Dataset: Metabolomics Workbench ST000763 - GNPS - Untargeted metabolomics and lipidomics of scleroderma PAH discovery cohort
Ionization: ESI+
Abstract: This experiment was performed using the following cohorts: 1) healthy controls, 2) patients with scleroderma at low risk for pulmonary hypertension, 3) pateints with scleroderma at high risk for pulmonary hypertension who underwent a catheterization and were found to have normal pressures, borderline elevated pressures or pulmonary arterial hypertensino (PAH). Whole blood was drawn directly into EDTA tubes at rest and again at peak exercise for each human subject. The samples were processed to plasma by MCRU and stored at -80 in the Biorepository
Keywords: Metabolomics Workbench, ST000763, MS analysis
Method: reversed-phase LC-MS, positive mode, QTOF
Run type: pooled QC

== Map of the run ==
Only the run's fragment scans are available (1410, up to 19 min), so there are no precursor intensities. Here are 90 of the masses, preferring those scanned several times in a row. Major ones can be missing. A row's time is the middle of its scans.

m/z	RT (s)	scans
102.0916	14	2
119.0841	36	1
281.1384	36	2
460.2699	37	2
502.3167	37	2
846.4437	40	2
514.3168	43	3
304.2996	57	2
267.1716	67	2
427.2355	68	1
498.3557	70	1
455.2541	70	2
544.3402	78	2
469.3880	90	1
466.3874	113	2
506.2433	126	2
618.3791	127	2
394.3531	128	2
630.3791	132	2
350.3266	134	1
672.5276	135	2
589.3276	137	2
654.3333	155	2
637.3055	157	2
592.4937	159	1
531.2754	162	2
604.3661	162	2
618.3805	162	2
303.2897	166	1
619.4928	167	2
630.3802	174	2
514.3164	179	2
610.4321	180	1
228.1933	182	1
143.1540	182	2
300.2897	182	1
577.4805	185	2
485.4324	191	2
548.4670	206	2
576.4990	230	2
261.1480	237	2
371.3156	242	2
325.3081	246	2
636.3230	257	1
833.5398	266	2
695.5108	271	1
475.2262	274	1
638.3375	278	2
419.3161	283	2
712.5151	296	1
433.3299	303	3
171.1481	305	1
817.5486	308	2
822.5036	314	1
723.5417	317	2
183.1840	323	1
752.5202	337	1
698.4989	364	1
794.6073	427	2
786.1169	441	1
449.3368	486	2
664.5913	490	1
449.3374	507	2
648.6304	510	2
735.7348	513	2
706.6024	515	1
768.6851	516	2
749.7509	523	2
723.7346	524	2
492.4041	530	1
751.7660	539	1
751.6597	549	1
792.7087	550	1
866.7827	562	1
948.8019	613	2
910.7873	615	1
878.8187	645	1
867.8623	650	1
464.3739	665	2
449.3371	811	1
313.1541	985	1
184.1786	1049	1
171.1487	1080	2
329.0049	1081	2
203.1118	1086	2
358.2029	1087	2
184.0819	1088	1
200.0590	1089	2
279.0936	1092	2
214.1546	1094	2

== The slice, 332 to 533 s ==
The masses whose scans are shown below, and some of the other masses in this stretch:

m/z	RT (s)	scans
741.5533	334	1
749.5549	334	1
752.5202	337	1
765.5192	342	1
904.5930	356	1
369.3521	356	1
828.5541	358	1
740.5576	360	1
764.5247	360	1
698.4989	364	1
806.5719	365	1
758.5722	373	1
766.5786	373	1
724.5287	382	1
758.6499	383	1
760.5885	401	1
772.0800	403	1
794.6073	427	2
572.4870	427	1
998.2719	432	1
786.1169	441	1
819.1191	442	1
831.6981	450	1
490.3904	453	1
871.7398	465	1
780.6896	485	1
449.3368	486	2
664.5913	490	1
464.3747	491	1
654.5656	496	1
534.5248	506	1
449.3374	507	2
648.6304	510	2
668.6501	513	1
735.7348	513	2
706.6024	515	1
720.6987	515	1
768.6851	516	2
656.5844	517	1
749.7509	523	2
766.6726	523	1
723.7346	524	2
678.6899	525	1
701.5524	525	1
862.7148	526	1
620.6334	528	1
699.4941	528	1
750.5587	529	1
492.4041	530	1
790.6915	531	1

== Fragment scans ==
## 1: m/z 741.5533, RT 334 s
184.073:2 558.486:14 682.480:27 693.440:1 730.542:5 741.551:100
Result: Ion C39H79N2NaO7P+, likely [M+Na]+ of C39H79N2O7P; structure open. Likely class: Sphingolipids.
Annotated peaks:
- 741.551: C39H79N2NaO7P+ (precursor)
- 682.480: C36H70NNaO7P+

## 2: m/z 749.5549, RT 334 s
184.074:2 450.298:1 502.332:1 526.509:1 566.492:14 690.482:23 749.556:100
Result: Ion C41H79N2NaO6P+, likely [M+Na]+ of C41H79N2O6P; structure open.
Annotated peaks:
- 749.556: C41H79N2NaO6P+ (precursor)
- 690.482: C38H70NNaO6P+
- 502.332: C26H49NO6P+

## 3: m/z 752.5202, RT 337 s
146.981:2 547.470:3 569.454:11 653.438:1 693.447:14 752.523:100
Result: Ion C40H76NNaO8P+, likely [M+Na]+ of C40H76NO8P; structure open.
Annotated peaks:
- 752.523: C40H76NNaO8P+ (precursor)
- 693.447: C37H67NaO8P+
- 146.981: C2H5NaO4P+

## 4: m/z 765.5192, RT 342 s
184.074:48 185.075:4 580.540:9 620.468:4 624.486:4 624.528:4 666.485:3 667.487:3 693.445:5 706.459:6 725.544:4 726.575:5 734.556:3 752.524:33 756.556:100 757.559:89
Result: Ion formula probably C42H74N2O8P+.

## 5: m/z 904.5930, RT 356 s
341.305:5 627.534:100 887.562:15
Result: Ion C47H87NO13P+, likely [M+NH4]+ of C47H83O13P; structure open.
Annotated peaks:
- 887.562: C47H84O13P+
- 627.534: C41H71O4+
- 341.305: C21H41O3+

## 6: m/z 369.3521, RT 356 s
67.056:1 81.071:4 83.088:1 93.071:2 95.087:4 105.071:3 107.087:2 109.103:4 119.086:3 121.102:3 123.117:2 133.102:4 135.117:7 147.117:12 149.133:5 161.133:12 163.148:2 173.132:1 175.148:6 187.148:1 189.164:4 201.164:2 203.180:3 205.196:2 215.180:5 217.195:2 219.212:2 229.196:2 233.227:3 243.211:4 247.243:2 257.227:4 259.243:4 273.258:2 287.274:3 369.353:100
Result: Ion formula C27H45+; adduct and structure open.
Annotated peaks:
- 369.353: C27H45+ (precursor)
- 287.274: C21H35+
- 273.258: C20H33+
- 259.243: C19H31+
- 257.227: C19H29+
- 247.243: C18H31+
- 243.211: C18H27+
- 233.227: C17H29+
- 229.196: C17H25+
- 219.212: C16H27+
- 217.195: C16H25+
- 215.180: C16H23+
- 205.196: C15H25+
- 203.180: C15H23+
- 201.164: C15H21+
- 189.164: C14H21+
- 187.148: C14H19+
- 175.148: C13H19+
- 173.132: C13H17+
- 163.148: C12H19+
- 161.133: C12H17+
- 149.133: C11H17+
- 147.117: C11H15+
- 135.117: C10H15+
- 133.102: C10H13+
- 123.117: C9H15+
- 121.102: C9H13+
- 119.086: C9H11+
- 105.071: C8H9+

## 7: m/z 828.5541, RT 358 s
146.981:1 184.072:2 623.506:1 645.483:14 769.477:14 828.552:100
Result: Ion C46H80NNaO8P+, likely [M+Na]+ of C46H80NO8P; structure open. Likely class: Glycerophospholipids.
Annotated peaks:
- 828.552: C46H80NNaO8P+ (precursor)
- 769.477: C43H71NaO8P+
- 623.506: C41H67O4+

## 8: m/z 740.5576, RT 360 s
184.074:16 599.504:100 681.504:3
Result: Ion formula C42H79NO7P+; adduct and structure open.
Annotated peaks:
- 599.504: C39H67O4+
- 184.074: C5H15NO4P+

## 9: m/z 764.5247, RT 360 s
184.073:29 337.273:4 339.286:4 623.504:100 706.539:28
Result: Ion formula C43H75NO8P+; adduct and structure open. Likely class: Glycerophospholipids.
Annotated peaks:
- 623.504: C41H67O4+
- 337.273: C21H37O3+
- 184.073: C5H15NO4P+

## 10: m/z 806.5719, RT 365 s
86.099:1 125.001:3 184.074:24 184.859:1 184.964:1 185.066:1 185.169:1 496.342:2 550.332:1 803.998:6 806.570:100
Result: Fragments are those of a phosphatidylcholine. Mass fits PC 38:6, C46H80NO8P, as [M+H]+. Only the total of carbons and double bonds is known.
Annotated peaks:
- 806.570: C46H81NO8P+ (precursor)
- 184.074: C5H15NO4P+
- 125.001: C2H6O4P+

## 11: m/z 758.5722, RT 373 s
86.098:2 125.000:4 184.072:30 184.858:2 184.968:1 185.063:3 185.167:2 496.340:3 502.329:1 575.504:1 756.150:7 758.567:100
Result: Fragments are those of a phosphatidylcholine. Mass fits PC 34:2, C42H80NO8P, as [M+H]+. Sum composition; the individual chains are not resolved.
Annotated peaks:
- 758.567: C42H81NO8P+ (precursor)
- 496.340: C24H51NO7P+
- 184.072: C5H15NO4P+
- 125.000: C2H6O4P+

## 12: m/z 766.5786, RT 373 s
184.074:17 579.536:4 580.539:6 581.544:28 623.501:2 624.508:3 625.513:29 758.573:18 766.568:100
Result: Level 3: PC O-36:5 | C44H80NO7P | [M+H]+. Sum composition; the individual chains are not resolved.
Annotated peaks:
- 766.568: C44H81NO7P+ (precursor)
- 579.536: C37H71O4+
- 184.074: C5H15NO4P+

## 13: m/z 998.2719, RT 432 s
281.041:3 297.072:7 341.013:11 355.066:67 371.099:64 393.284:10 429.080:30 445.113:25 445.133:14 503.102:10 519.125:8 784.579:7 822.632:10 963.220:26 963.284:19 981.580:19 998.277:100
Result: Reads as siloxane background ion. This scan alone may not settle the call.

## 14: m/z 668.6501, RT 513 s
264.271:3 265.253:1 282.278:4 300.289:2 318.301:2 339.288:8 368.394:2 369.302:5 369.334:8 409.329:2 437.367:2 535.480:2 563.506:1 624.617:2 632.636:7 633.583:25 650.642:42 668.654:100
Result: Tentatively the lipid Cer 42:0;O3 (C42H85NO4, [M+H]+).
Annotated peaks:
- 668.654: C42H86NO4+ (precursor)
- 650.642: C42H84NO3+
- 632.636: C42H82NO2+
- 369.334: C23H45O3+
- 339.288: C21H39O3+
- 318.301: C18H40NO3+
- 300.289: C18H38NO2+
- 282.278: C18H36NO+

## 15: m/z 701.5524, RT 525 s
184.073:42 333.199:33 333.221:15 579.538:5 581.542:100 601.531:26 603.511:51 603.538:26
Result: Candidate ion formulas, none certain: C40H78O7P+, score 0.27.

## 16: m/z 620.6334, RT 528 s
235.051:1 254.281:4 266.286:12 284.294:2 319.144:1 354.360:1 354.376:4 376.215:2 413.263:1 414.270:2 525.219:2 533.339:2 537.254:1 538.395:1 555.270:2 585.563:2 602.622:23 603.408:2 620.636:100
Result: Ion C41H82NO2+, likely [M+H]+ of C41H81NO2; structure open. This scan alone may not settle the call.
Candidates for C41H81NO2 [M+H]+, with the chance of each:
- CCCCCCCCCCCCCC=CC(O)C(C)NC(=O)CCCCCCCCCCCCCCCCCCCCCC (in silico) (13%)
- other (87%)
Annotated peaks:
- 620.636: C41H82NO2+ (precursor)
- 602.622: C41H80NO+
- 354.376: C23H48NO+
- 284.294: C18H38NO+
- 266.286: C18H36N+

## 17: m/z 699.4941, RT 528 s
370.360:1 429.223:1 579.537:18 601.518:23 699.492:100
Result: Probably PA 34:0, C37H73O8P, as [M+Na]+. This scan alone may not settle the call.
Annotated peaks:
- 699.492: C37H73NaO8P+ (precursor)
- 601.518: C37H70NaO4+

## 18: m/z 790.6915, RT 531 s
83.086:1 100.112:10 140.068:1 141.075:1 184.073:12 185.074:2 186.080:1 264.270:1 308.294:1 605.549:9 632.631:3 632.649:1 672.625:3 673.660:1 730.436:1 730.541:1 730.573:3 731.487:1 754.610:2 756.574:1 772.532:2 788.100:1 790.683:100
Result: Low-mass fragments fit 100.112 C6H14N+, 83.086 C6H11+.

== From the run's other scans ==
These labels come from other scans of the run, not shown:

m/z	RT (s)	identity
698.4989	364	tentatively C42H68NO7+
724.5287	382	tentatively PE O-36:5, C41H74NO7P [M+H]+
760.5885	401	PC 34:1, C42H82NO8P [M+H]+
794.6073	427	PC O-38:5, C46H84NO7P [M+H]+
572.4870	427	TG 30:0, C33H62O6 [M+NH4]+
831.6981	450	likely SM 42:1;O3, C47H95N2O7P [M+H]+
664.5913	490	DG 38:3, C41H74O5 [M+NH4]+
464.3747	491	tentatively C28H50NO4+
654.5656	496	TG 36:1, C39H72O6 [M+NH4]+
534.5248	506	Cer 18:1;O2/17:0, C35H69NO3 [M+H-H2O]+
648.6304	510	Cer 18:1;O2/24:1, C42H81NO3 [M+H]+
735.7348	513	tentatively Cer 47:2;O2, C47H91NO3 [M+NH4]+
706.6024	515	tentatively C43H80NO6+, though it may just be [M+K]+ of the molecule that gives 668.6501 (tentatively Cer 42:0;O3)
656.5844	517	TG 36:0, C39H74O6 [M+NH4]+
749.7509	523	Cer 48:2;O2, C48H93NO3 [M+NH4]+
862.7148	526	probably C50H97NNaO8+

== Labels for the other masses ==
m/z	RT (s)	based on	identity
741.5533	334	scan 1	probably C39H79N2O7P [M+Na]+
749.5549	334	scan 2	probably C41H79N2O6P [M+Na]+
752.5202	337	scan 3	probably C40H76NO8P [M+Na]+
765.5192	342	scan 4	tentatively C42H74N2O8P+
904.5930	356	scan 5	probably C47H83O13P [M+NH4]+
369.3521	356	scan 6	C27H45+
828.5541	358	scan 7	probably C46H80NO8P [M+Na]+
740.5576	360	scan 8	C42H79NO7P+
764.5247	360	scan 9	C43H75NO8P+
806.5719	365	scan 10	PC 38:6, C46H80NO8P [M+H]+
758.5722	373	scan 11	PC 34:2, C42H80NO8P [M+H]+
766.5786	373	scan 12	PC O-36:5, C44H80NO7P [M+H]+
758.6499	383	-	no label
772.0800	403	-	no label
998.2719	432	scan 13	probably a siloxane background ion
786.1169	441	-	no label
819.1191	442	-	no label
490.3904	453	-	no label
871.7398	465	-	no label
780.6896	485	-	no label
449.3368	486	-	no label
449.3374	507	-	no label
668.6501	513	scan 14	tentatively Cer 42:0;O3, C42H85NO4 [M+H]+
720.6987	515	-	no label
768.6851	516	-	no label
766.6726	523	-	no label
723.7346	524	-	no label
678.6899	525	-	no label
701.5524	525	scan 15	no label
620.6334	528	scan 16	probably C41H81NO2 [M+H]+
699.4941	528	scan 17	likely PA 34:0, C37H73O8P [M+Na]+
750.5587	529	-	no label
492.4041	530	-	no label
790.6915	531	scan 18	no label